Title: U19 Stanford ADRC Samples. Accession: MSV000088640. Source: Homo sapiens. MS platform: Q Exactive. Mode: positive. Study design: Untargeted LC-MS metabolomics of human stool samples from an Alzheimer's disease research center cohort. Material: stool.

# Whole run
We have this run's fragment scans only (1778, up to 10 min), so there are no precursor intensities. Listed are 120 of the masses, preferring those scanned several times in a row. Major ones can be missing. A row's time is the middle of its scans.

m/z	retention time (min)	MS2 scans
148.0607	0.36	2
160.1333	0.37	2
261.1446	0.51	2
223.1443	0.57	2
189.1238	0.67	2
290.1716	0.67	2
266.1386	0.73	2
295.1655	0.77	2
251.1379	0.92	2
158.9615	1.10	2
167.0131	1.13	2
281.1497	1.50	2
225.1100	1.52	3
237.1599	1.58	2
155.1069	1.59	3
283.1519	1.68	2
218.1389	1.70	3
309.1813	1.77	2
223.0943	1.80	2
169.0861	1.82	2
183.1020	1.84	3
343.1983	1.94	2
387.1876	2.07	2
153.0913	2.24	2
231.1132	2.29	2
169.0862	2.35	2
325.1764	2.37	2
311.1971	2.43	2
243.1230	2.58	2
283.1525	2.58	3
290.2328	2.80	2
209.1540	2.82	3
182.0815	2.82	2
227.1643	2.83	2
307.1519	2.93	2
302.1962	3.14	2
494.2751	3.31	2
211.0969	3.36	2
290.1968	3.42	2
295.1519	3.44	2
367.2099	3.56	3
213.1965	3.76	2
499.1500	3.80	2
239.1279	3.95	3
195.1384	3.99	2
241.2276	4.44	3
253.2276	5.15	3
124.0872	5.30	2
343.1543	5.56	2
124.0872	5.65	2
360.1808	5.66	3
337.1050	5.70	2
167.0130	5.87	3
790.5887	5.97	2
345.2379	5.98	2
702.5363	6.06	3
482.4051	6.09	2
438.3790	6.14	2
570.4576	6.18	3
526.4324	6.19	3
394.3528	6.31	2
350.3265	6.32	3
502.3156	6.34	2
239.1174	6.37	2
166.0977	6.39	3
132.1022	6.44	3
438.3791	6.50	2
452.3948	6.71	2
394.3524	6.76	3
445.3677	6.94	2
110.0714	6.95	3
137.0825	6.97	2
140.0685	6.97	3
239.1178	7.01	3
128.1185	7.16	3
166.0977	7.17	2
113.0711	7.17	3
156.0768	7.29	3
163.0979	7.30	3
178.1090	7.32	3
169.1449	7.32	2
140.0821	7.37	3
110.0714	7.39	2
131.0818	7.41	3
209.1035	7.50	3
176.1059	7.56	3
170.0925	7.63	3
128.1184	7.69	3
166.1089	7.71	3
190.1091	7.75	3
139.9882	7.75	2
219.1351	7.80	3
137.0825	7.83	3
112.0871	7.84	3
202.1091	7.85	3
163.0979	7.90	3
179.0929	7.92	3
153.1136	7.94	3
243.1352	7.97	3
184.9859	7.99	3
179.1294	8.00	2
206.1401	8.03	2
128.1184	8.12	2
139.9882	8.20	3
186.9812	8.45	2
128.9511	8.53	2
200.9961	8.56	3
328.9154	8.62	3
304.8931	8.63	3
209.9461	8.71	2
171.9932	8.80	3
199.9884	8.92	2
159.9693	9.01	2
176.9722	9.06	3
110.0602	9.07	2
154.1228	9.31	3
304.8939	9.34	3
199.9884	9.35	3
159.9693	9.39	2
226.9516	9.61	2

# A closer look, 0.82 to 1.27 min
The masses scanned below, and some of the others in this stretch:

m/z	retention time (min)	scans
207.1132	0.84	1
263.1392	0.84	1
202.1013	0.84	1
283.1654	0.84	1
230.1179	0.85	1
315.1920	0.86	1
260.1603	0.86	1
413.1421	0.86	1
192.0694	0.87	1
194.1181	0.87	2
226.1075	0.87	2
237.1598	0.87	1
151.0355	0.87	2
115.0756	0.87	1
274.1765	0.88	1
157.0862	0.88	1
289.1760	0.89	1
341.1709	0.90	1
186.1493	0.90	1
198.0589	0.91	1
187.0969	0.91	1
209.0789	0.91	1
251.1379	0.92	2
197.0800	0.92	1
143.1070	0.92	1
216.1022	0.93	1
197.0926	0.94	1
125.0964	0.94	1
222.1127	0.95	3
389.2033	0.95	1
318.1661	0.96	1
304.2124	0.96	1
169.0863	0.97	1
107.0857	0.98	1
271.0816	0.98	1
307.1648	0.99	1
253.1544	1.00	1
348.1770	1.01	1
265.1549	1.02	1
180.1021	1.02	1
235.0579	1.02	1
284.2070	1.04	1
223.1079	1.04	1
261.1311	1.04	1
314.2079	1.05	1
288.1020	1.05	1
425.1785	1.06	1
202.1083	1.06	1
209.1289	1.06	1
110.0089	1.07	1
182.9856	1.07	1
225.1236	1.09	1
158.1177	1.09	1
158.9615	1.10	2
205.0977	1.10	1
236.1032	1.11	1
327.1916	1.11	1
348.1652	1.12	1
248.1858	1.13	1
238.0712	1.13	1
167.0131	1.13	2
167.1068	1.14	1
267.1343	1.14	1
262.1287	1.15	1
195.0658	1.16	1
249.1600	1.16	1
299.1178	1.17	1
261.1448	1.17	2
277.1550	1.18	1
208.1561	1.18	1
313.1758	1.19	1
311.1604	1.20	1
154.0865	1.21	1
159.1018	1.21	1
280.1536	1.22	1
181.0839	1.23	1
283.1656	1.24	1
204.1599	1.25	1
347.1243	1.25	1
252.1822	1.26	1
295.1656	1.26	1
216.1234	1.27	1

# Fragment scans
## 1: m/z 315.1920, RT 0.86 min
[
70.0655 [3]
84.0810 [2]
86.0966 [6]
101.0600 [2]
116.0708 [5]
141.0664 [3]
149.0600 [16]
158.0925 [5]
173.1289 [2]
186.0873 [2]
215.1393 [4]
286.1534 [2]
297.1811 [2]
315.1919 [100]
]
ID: Ion formula probably C15H27N2O5+. A better scan would help confirm this. (p = 0.79).
Peaks:
315.1919 precursor
297.1811 C15H25N2O4+ (H2O lost)
286.1534 C13H22N2O5+•
215.1393 C10H19N2O3+ (C5H8O2 lost)
173.1289 C8H17N2O2+ (C7H10O3 lost)
149.0600 C9H9O2+
141.0664 C6H9N2O2+ (C9H18O3 lost)
116.0708 C5H10NO2+ (C10H17NO3 lost)
101.0600 C5H9O2+
86.0966 C5H12N+
84.0810 C5H10N+
70.0655 C4H8N+

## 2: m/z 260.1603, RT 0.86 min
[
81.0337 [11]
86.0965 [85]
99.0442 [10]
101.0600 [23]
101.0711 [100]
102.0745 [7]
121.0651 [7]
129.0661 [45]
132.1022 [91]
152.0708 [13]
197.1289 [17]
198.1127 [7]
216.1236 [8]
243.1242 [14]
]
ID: C11H22N3O4+; most likely C11H21N3O4 as [M+H]+. No structure assigned. (p = 0.95). Class: Carboxylic acids and derivatives.
Peaks:
216.1236 C10H18NO4+ (CH4N2 lost)
198.1127 C10H16NO3+ (CH6N2O lost)
197.1289 C10H17N2O2+ (CH5NO2 lost)
152.0708 C8H10NO2+
132.1022 C6H14NO2+ (C5H8N2O2 lost)
129.0661 C5H9N2O2+ (C6H13NO2 lost)
121.0651 C8H9O+
101.0711 C4H9N2O+ (C7H13NO3 lost)
101.0600 C5H9O2+ (C6H13N3O2 lost)
99.0442 C5H7O2+ (C6H15N3O2 lost)
86.0965 C5H12N+ (C6H10N2O4 lost)
81.0337 C5H5O+ (C6H17N3O3 lost)

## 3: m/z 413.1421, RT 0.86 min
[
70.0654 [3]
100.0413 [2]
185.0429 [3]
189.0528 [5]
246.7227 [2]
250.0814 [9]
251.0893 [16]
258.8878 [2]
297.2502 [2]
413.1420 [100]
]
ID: Precursor loses C6H10O5 to 251.0893. Small ions: 70.0654 C4H8N+.

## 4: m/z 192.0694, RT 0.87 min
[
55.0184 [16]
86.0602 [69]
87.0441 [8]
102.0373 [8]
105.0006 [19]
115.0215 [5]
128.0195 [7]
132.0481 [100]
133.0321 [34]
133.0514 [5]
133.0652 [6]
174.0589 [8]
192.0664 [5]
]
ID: Likely 3-(2-acetamidoethylsulfanyl)propanoic acid, CC(=O)NCCSCCC(=O)O (C7H13NO3S, [M+H]+). (p = 0.72). Class: Carboxylic acids and derivatives.
Possible structures for C7H13NO3S [M+H]+ (probability):
72% 3-(2-acetamidoethylsulfanyl)propanoic acid, CC(=O)NCCSCCC(=O)O
28% none of these
Peaks:
174.0589 C7H12NO2S+ (H2O lost)
133.0321 C5H9O2S+ from *CCSCCC(=O)O
132.0481 C5H10NOS+ from *CSCCNC(C)=O
115.0215 C5H7OS+ (C2H7NO2 lost)
105.0006 C3H5O2S+ (C4H9NO lost)
102.0373 C4H8NS+ (C3H6O3 lost)
87.0441 C4H7O2+ (C3H7NOS lost)
86.0602 C4H8NO+ from *CCNC(C)=O
55.0184 C3H3O+ (C4H11NO2S lost)

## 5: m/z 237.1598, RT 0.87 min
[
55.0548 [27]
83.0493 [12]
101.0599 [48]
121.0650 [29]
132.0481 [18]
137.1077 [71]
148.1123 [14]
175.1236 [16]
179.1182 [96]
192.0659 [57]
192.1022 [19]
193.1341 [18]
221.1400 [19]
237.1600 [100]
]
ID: Ion formula probably C13H21N2O2+. A better scan would help confirm this. (p = 0.73).
Peaks:
237.1600 precursor
193.1341 C11H17N2O+ (C2H4O lost)
192.1022 C11H14NO2+ (C2H7N lost)
179.1182 C10H15N2O+ (C3H6O lost)
175.1236 C11H15N2+ (C2H6O2 lost)
148.1123 C10H14N+ (C3H7NO2 lost)
137.1077 C8H13N2+ (C5H8O2 lost)
121.0650 C8H9O+ (C5H12N2O lost)
101.0599 C5H9O2+ (C8H12N2 lost)
83.0493 C5H7O+ (C8H14N2O lost)
55.0548 C4H7+ (C9H14N2O2 lost)

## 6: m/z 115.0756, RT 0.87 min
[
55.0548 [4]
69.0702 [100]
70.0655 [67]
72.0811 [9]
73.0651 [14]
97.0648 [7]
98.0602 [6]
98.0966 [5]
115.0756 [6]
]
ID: Precursor loses C2H2O to 73.0651, CH2O2 to 69.0702. Small ions: 97.0648 C6H9O+, 73.0651 C4H9O+, 70.0655 C4H8N+, 69.0702 C5H9+.

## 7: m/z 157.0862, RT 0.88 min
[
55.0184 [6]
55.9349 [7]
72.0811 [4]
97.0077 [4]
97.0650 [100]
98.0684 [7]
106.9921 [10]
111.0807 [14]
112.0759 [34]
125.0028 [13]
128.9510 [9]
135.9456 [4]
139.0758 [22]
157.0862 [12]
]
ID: C8H13O3+; most likely C8H12O3 as [M+H]+. No structure assigned. A better scan would help confirm this. (p = 0.77).
Peaks:
157.0862 precursor
139.0758 C8H11O2+ (H2O lost)
111.0807 C7H11O+ (CH2O2 lost)
97.0650 C6H9O+ (C2H4O2 lost)
55.0184 C3H3O+ (C5H10O2 lost)

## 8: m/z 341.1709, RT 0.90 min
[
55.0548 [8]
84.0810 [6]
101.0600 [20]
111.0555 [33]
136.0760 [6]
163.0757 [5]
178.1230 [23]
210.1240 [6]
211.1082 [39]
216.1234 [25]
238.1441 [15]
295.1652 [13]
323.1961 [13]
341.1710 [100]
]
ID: [M+H]+ of C16H24N2O6; best candidate, uncertain: Miridesap, O=C(O)C1CCCN1C(=O)CCCCC(=O)N1CCCC1C(=O)O. (p = 0.61).
Possible structures for C16H24N2O6 [M+H]+ (probability):
61% Miridesap, O=C(O)C1CCCN1C(=O)CCCCC(=O)N1CCCC1C(=O)O
39% none of these
Peaks:
341.1710 precursor
295.1652 C15H23N2O4+ (CH2O2 lost)
238.1441 C13H20NO3+ (C3H5NO3 lost)
216.1234 C10H18NO4+ (C6H7NO2 lost)
211.1082 C10H15N2O3+ (C6H10O3 lost)
178.1230 C11H16NO+ (C5H9NO5 lost)
163.0757 C10H11O2+ (C6H14N2O4 lost)
136.0760 C8H10NO+
111.0555 C5H7N2O+
101.0600 C5H9O2+
84.0810 C5H10N+
55.0548 C4H7+

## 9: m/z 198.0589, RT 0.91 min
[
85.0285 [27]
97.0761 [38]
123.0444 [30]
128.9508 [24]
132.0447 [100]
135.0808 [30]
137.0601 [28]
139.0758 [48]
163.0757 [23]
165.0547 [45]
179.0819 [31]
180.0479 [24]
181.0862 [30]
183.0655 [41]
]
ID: Precursor loses H2O to 180.0479. Small ions: 139.0758 C8H11O2+, 135.0808 C9H11O+, 123.0444 C7H7O2+, 85.0285 C4H5O2+.

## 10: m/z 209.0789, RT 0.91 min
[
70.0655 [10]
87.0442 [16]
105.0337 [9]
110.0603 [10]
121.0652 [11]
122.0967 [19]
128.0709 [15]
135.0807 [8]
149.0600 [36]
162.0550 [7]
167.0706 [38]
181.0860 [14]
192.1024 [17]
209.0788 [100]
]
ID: Small ions: 128.0709 C6H10NO2+, 87.0442 C4H7O2+, 70.0655 C4H8N+.

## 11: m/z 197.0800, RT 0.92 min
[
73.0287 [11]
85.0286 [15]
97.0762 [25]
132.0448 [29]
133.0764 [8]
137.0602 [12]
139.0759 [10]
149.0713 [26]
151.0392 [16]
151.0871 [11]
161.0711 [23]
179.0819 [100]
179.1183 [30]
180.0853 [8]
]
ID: Ion formula probably C10H13O4+. A better scan would help confirm this. Some main peaks are unassigned, so the spectrum may be mixed.

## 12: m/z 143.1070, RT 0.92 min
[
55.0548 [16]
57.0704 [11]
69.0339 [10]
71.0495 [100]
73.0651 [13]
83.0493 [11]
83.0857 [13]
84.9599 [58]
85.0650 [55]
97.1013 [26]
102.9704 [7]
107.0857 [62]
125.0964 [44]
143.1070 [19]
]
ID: C8H15O2+; most likely C8H14O2 as [M+H]+. No structure assigned. (p = 0.89).
Peaks:
143.1070 precursor
125.0964 C8H13O+ (H2O lost)
107.0857 C8H11+ (2 H2O lost)
97.1013 C7H13+ (CH2O2 lost)
85.0650 C5H9O+ (C3H6O lost)
83.0857 C6H11+ (C2H4O2 lost)
83.0493 C5H7O+ (C3H8O lost)
73.0651 C4H9O+ (C4H6O lost)
71.0495 C4H7O+ (C4H8O lost)
69.0339 C4H5O+ (C4H10O lost)
57.0704 C4H9+ (C4H6O2 lost)
55.0548 C4H7+ (C4H8O2 lost)

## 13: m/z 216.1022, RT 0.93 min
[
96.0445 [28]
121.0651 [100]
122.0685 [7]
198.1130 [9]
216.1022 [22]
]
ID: Ion formula probably C13H14NO2+. (p = 0.88).
Peaks:
216.1022 precursor
121.0651 C8H9O+ (C5H5NO lost)
96.0445 C5H6NO+ (C8H8O lost)

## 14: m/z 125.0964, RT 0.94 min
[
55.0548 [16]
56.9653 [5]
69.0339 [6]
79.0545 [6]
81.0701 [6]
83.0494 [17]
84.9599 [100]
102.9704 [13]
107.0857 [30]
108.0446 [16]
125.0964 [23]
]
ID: Appears at about the same time as scan 12, and together they fit one molecule, C8H14O2, as [M+H]+ there and [M+H-H2O]+ here. So this ion is probably C8H13O+.

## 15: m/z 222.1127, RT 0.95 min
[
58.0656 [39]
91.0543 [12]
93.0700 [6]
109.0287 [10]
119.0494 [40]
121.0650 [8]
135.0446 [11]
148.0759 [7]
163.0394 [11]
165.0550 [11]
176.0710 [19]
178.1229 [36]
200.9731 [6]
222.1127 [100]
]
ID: The ion is C12H16NO3+. (p = 1.00).
Peaks:
222.1127 precursor
178.1229 C11H16NO+ (CO2 lost)
176.0710 C10H10NO2+ (C2H6O lost)
165.0550 C9H9O3+ (C3H7N lost)
163.0394 C9H7O3+ (C3H9N lost)
148.0759 C9H10NO+ (C3H6O2 lost)
135.0446 C8H7O2+ (C4H9NO lost)
121.0650 C8H9O+ (C4H7NO2 lost)
119.0494 C8H7O+ (C4H9NO2 lost)
109.0287 C6H5O2+ (C6H11NO lost)
93.0700 C7H9+ (C5H7NO3 lost)
91.0543 C7H7+ (C5H9NO3 lost)
58.0656 C3H8N+ (C9H8O3 lost)

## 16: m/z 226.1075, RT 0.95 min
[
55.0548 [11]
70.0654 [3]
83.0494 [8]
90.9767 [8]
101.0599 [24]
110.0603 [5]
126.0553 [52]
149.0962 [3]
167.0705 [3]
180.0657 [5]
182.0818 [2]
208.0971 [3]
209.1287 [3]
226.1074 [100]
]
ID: C11H16NO4+; most likely C11H15NO4 as [M+H]+. No structure assigned. (p = 0.89).
Possible structures for C11H15NO4 [M+H]+ (probability):
25% 5-(3-hydroxy-2-methyl-4-oxo-1-pyridinyl)pentanoic acid, Cc1c(O)c(=O)ccn1CCCCC(=O)O
4% Cc1cc(O)cc(=O)n1CCCCC(=O)O (in silico)
71% none of these
Peaks:
226.1074 precursor
208.0971 C11H14NO3+ (H2O lost)
182.0818 C9H12NO3+ (C2H4O lost)
180.0657 C9H10NO3+ (C2H6O lost)
167.0705 C9H11O3+ (C2H5NO lost)
149.0962 C10H13O+ (CH3NO3 lost)
126.0553 C6H8NO2+ (C5H8O2 lost)
110.0603 C6H8NO+ (C5H8O3 lost)
101.0599 C5H9O2+ (C6H7NO2 lost)
83.0494 C5H7O+ (C6H9NO3 lost)
70.0654 C4H8N+ (C7H8O4 lost)
55.0548 C4H7+ (C7H9NO4 lost)

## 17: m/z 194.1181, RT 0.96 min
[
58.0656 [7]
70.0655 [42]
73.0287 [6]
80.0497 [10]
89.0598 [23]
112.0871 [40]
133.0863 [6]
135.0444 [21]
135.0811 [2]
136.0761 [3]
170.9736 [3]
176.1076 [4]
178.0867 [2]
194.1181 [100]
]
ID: The ion is C11H16NO2+. A better scan would help confirm this. (p = 0.97).
Possible structures for C11H15NO2 [M+H]+ (probability):
41% 3,4-Methylenedioxy-N-methylamphetamine (MDMA), CNC(C)Cc1ccc2c(c1)OCO2
4% 1,3-Benzodioxolylbutanamine, CCC(N)Cc1ccc2c(c1)OCO2
55% none of these
Peaks:
194.1181 precursor
178.0867 C10H12NO2+ (CH4 lost)
176.1076 C11H14NO+ (H2O lost)
136.0761 C8H10NO+ (C3H6O lost)
135.0811 C9H11O+ (C2H5NO lost)
135.0444 C8H7O2+ (C3H9N lost)
80.0497 C5H6N+ (C6H10O2 lost)
73.0287 C3H5O2+ (C8H11N lost)
70.0655 C4H8N+ (C7H8O2 lost)
58.0656 C3H8N+ (C8H8O2 lost)

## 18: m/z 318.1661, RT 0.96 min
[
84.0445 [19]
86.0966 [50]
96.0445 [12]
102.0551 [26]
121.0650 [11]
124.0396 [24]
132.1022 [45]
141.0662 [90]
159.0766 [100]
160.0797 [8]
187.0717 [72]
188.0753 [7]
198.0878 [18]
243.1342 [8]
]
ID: Tentatively Gly-Glu-Leu, CC(C)CC(NC(=O)C(CCC(=O)O)NC(=O)CN)C(=O)O or a related isomer (C13H23N3O6, [M+H]+). (p = 0.51). Class: Carboxylic acids and derivatives.
Possible structures for C13H23N3O6 [M+H]+ (probability):
33% Gly-Glu-Leu, CC(C)CC(NC(=O)C(CCC(=O)O)NC(=O)CN)C(=O)O
9% Gly-Glu-Ile, CCC(C)C(NC(=O)C(CCC(=O)O)NC(=O)CN)C(=O)O
58% none of these
Peaks:
243.1342 C11H19N2O4+ (C2H5NO2 lost)
198.0878 C8H12N3O3+ (C5H12O3 lost)
187.0717 C7H11N2O4+ (C6H13NO2 lost)
159.0766 C6H11N2O3+ (C7H13NO3 lost)
141.0662 C6H9N2O2+ (C7H15NO4 lost)
132.1022 C6H14NO2+ (C7H10N2O4 lost)
124.0396 C6H6NO2+ (C7H18N2O4 lost)
121.0650 C8H9O+ (C5H15N3O5 lost)
102.0551 C4H8NO2+
96.0445 C5H6NO+
86.0966 C5H12N+
84.0445 C4H6NO+

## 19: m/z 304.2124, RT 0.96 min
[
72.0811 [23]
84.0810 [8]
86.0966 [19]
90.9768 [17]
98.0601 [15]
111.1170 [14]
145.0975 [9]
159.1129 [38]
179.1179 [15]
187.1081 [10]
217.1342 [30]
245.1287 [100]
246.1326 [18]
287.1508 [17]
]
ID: Ion formula probably C15H30NO5+. This spectrum alone may not be enough to confirm it. Some main peaks are unassigned, so the spectrum may be mixed.

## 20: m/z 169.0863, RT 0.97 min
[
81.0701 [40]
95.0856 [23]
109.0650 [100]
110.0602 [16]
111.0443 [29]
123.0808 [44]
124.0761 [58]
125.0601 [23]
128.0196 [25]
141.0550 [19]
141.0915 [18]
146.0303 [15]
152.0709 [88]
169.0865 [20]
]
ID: C9H13O3+; most likely C9H12O3 as [M+H]+. No structure assigned. (p = 0.86).
Peaks:
169.0865 precursor
141.0915 C8H13O2+ (CO lost)
141.0550 C7H9O3+ (C2H4 lost)
125.0601 C7H9O2+ (C2H4O lost)
123.0808 C8H11O+ (CH2O2 lost)
111.0443 C6H7O2+ (C3H6O lost)
109.0650 C7H9O+ (C2H4O2 lost)
95.0856 C7H11+ (C2H2O3 lost)
81.0701 C6H9+ (C3H4O3 lost)

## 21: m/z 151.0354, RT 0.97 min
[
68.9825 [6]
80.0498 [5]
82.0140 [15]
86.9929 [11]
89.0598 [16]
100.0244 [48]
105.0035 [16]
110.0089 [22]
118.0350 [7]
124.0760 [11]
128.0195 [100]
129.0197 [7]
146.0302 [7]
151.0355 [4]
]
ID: Probably not a sample metabolite as such: magnesium adduct ion, MgC5H7N2O2+. (p = 0.79)

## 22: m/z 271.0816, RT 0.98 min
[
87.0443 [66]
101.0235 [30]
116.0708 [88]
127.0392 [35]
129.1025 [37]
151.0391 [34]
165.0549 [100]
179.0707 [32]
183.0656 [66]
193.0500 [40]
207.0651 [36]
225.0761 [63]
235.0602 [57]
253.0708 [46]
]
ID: Precursor loses H2O to 253.0708, 2 H2O to 235.0602, CH2O2 to 225.0761, CH2O2 + H2O to 207.0651. Small ions: 127.0392 C6H7O3+, 116.0708 C5H10NO2+, 101.0235 C4H5O3+, 87.0443 C4H7O2+.

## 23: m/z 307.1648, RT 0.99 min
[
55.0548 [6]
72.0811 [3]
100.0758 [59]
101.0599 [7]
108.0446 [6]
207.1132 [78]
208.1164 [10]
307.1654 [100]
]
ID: Ion formula probably C16H23N2O4+. A better scan would help confirm this. (p = 0.72).
Peaks:
307.1654 precursor
207.1132 C11H15N2O2+ (C5H8O2 lost)
108.0446 C6H6NO+ (C10H17NO3 lost)
101.0599 C5H9O2+
100.0758 C5H10NO+
72.0811 C4H10N+
55.0548 C4H7+

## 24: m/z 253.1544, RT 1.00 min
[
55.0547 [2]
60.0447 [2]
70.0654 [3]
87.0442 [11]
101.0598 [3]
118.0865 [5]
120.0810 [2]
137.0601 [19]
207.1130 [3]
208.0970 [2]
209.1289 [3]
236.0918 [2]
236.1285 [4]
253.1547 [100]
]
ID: Ion formula probably C13H21N2O3+. (p = 0.58).
Peaks:
253.1547 precursor
236.1285 C13H18NO3+ (NH3 lost)
209.1289 C11H17N2O2+ (C2H4O lost)
208.0970 C11H14NO3+ (C2H7N lost)
207.1130 C11H15N2O2+ (C2H6O lost)
137.0601 C8H9O2+ (C5H12N2O lost)
120.0810 C8H10N+ (C5H11NO3 lost)
118.0865 C5H12NO2+ (C8H9NO lost)
101.0598 C5H9O2+ (C8H12N2O lost)
87.0442 C4H7O2+ (C9H14N2O lost)
70.0654 C4H8N+ (C9H13NO3 lost)
60.0447 C2H6NO+ (C11H15NO2 lost)
55.0547 C4H7+ (C9H14N2O3 lost)

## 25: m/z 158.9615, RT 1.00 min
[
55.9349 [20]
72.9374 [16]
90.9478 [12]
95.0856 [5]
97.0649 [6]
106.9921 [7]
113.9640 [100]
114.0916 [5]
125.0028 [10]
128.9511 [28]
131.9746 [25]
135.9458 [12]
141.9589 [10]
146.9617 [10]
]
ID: Likely salt cluster ion. (p = 0.80)

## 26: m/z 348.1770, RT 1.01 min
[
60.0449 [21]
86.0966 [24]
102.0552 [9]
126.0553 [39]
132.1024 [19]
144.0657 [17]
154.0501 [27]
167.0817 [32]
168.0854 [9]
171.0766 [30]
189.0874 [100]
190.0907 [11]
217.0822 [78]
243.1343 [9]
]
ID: C14H26N3O7+; most likely C14H25N3O7 as [M+H]+. No structure assigned. (p = 0.98). Class: Carboxylic acids and derivatives.
Possible structures for C14H25N3O7 [M+H]+ (probability):
24% Ser-Glu-Leu, CC(C)CC(NC(=O)C(CCC(=O)O)NC(=O)C(N)CO)C(=O)O
7% Ser-Glu-Ile, CCC(C)C(NC(=O)C(CCC(=O)O)NC(=O)C(N)CO)C(=O)O
69% none of these
Peaks:
243.1343 C11H19N2O4+ (C3H7NO3 lost)
217.0822 C8H13N2O5+ (C6H13NO2 lost)
189.0874 C7H13N2O4+ (C7H13NO3 lost)
171.0766 C7H11N2O3+ (C7H15NO4 lost)
167.0817 C8H11N2O2+ (C6H15NO5 lost)
154.0501 C7H8NO3+ (C7H18N2O4 lost)
144.0657 C6H10NO3+
132.1024 C6H14NO2+
126.0553 C6H8NO2+
102.0552 C4H8NO2+
86.0966 C5H12N+
60.0449 C2H6NO+

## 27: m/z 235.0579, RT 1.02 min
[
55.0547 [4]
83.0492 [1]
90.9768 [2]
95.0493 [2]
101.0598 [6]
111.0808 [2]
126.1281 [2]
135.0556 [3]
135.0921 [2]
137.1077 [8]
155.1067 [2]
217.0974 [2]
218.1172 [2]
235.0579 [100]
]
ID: Small ions: 111.0808 C7H11O+, 101.0598 C5H9O2+, 95.0493 C6H7O+, 83.0492 C5H7O+, 55.0547 C4H7+.

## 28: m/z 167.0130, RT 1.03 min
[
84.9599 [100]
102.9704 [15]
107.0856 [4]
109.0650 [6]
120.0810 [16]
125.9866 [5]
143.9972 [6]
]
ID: Probably not a sample metabolite as such: calcium adduct ion, CaC5H7N2O2+. (p = 0.54)

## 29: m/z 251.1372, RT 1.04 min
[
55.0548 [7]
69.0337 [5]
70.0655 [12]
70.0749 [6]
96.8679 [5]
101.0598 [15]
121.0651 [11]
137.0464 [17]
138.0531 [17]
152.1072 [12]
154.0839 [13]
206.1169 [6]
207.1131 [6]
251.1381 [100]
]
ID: C11H20N2NaO3+; most likely C11H20N2O3 as [M+Na]+. No structure assigned. A better scan would help confirm this. (p = 0.72).
Possible structures for C11H20N2O3 [M+Na]+ (probability):
10% Leucylproline, CC(C)CC(N)C(=O)N1CCCC1C(=O)O
5% H-Ile-Pro-OH, CCC(C)C(N)C(=O)N1CCCC1C(=O)O
85% none of these
Peaks:
251.1381 precursor
154.0839 C6H13NNaO2+ (C5H7NO lost)
152.1072 C9H14NO+ (C2H6NNaO2 lost)
138.0531 C5H9NNaO2+ (C6H11NO lost)
121.0651 C8H9O+
101.0598 C5H9O2+ (C6H11N2NaO lost)
70.0655 C4H8N+ (C7H12NNaO3 lost)
69.0337 C4H5O+ (C7H15N2NaO2 lost)
55.0548 C4H7+ (C7H13N2NaO3 lost)

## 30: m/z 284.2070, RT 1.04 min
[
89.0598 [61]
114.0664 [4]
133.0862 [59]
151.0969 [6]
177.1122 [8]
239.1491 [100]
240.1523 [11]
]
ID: [M+NH4]+ of C12H26O6; best candidate, uncertain: 3,6,9,12,15-Pentaoxaheptadecan-1-ol, CCOCCOCCOCCOCCOCCO. (p = 0.54). Class: Organooxygen compounds.
Possible structures for C12H26O6 [M+NH4]+ (probability):
54% 3,6,9,12,15-Pentaoxaheptadecan-1-ol, CCOCCOCCOCCOCCOCCO
46% none of these
Peaks:
239.1491 C10H23O6+ (C2H7N lost)
151.0969 C6H15O4+ (C6H15NO2 lost)
133.0862 C6H13O3+
89.0598 C4H9O2+

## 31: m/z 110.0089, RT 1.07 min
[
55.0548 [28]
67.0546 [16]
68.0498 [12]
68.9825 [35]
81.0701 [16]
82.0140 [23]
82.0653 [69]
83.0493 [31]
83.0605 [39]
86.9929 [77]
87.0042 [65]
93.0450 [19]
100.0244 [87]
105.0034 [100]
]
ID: Probably not a sample metabolite as such: magnesium adduct ion, MgC3H4NO2+. (p = 0.79)

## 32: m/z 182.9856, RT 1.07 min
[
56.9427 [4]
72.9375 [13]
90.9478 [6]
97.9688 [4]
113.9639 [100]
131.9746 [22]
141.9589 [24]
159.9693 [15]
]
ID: Likely inorganic or metal-containing ion. (p = 0.80)

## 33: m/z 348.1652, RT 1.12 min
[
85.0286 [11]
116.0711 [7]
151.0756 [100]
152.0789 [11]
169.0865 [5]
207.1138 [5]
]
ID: The ion is C15H26NO8+. (p = 1.00). Class: Organooxygen compounds.
Peaks:
169.0865 C9H13O3+ (C6H13NO5 lost)
151.0756 C9H11O2+ (C6H15NO6 lost)
85.0286 C4H5O2+

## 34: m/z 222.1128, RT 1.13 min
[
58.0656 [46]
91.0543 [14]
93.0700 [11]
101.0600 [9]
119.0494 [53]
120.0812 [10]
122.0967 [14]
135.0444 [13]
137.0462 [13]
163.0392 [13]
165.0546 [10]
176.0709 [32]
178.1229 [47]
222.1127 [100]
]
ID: The ion is C12H16NO3+. (p = 1.00).
Peaks:
222.1127 precursor
178.1229 C11H16NO+ (CO2 lost)
176.0709 C10H10NO2+ (C2H6O lost)
165.0546 C9H9O3+ (C3H7N lost)
163.0392 C9H7O3+ (C3H9N lost)
135.0444 C8H7O2+ (C4H9NO lost)
122.0967 C8H12N+ (C4H4O3 lost)
120.0812 C8H10N+ (C4H6O3 lost)
119.0494 C8H7O+ (C4H9NO2 lost)
101.0600 C5H9O2+ (C7H7NO lost)
93.0700 C7H9+ (C5H7NO3 lost)
91.0543 C7H7+ (C5H9NO3 lost)
58.0656 C3H8N+ (C9H8O3 lost)

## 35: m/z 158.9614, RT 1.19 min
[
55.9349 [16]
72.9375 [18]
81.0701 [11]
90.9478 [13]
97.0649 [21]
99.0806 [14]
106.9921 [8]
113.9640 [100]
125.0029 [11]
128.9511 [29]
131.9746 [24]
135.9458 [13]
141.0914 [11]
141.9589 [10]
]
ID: Likely salt cluster ion. (p = 0.80)

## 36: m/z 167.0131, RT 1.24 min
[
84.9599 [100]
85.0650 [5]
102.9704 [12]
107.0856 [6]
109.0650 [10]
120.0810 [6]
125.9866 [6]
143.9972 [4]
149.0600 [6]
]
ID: Probably not a sample metabolite as such: calcium adduct ion, CaC5H7N2O2+. (p = 0.54)

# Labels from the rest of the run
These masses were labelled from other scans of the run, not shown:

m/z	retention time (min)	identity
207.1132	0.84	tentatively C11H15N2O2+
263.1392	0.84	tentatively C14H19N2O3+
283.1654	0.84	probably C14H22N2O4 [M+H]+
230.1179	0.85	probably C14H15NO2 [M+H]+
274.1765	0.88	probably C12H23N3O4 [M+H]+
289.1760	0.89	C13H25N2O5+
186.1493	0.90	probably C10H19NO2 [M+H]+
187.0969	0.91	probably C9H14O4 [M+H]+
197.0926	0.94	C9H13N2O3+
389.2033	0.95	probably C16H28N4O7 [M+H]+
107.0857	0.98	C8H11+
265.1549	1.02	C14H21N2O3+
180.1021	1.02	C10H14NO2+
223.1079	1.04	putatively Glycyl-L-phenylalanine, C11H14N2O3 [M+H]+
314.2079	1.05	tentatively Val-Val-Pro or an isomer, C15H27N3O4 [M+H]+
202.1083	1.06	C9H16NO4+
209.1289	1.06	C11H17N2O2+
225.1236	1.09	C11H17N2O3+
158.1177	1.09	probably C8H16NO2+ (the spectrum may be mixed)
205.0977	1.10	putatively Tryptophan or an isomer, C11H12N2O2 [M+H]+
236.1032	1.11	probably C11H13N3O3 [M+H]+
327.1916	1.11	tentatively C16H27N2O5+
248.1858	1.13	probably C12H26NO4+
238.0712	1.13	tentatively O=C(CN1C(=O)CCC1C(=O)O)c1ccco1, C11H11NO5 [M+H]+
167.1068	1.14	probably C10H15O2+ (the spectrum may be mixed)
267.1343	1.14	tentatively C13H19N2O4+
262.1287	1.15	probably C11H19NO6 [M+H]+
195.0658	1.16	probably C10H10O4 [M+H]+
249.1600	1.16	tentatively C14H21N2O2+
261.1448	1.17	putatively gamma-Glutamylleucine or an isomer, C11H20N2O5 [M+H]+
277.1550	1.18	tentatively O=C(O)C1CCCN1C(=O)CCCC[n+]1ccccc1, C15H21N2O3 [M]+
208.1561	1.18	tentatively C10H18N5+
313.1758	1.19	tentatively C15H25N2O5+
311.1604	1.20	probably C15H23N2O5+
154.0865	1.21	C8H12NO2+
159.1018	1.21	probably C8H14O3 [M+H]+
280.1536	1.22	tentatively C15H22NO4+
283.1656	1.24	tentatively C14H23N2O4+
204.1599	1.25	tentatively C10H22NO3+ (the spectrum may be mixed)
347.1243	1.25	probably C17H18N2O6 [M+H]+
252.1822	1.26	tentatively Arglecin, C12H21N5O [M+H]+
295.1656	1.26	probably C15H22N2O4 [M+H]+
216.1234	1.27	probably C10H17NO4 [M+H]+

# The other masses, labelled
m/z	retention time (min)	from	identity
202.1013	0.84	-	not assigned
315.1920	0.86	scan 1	tentatively C15H27N2O5+
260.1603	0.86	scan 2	probably C11H21N3O4 [M+H]+
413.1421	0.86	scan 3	not assigned
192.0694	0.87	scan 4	likely 3-(2-acetamidoethylsulfanyl)propanoic acid, C7H13NO3S [M+H]+
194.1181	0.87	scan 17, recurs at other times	probably C11H16NO2+ (perhaps background, or a peak's tail)
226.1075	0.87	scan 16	probably C11H15NO4 [M+H]+
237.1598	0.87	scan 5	tentatively C13H21N2O2+
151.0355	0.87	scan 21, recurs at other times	probably a magnesium adduct ion (perhaps background, or a peak's tail)
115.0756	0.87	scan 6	not assigned
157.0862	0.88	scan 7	probably C8H12O3 [M+H]+
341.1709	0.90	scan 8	tentatively Miridesap, C16H24N2O6 [M+H]+
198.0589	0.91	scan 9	not assigned
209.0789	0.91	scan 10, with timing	probably [M+Na]+ of the molecule that gives 187.0969 (C9H14O4)
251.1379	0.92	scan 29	probably C11H20N2O3 [M+Na]+
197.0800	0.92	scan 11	tentatively C10H13O4+ (the spectrum may be mixed)
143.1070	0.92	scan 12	probably C8H14O2 [M+H]+
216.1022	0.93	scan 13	tentatively C13H14NO2+
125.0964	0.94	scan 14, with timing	probably [M+H-H2O]+ of the molecule that gives 143.1070 (C8H14O2)
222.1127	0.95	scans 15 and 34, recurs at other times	C12H16NO3+ (perhaps background, or a peak's tail)
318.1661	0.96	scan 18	tentatively Gly-Glu-Leu or an isomer, C13H23N3O6 [M+H]+
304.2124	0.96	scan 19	tentatively C15H30NO5+ (the spectrum may be mixed)
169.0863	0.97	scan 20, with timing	probably [M+H-H2O]+ of the molecule that gives 187.0969 (C9H14O4)
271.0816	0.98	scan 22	not assigned
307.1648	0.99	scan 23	tentatively C16H23N2O4+
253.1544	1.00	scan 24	tentatively C13H21N2O3+
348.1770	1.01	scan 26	probably C14H25N3O7 [M+H]+
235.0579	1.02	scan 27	not assigned
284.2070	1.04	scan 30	tentatively 3,6,9,12,15-Pentaoxaheptadecan-1-ol, C12H26O6 [M+NH4]+, usually a lab contaminant
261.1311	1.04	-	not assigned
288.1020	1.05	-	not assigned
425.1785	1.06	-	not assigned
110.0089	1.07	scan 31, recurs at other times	probably a magnesium adduct ion (perhaps background, or a peak's tail)
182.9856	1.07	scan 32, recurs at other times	probably an inorganic or metal-containing ion (perhaps background, or a peak's tail)
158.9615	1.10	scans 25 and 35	probably a salt cluster ion
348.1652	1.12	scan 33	C15H26NO8+
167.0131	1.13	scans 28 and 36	probably a calcium adduct ion
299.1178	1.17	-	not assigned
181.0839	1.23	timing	probably [M+Na]+ of the molecule that gives 159.1018 (C8H14O3)

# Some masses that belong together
- At 0.91 min, 3 masses probably come from one molecule, C9H14O4: 187.0969 [M+H]+, 209.0789 [M+Na]+ and 169.0863 [M+H-H2O]+.
- At 0.92 min, 2 masses probably come from one molecule, C8H14O2: 143.1070 [M+H]+ and 125.0964 [M+H-H2O]+.
- At 1.21 min, 2 masses probably come from one molecule, C8H14O3: 159.1018 [M+H]+ and 181.0839 [M+Na]+.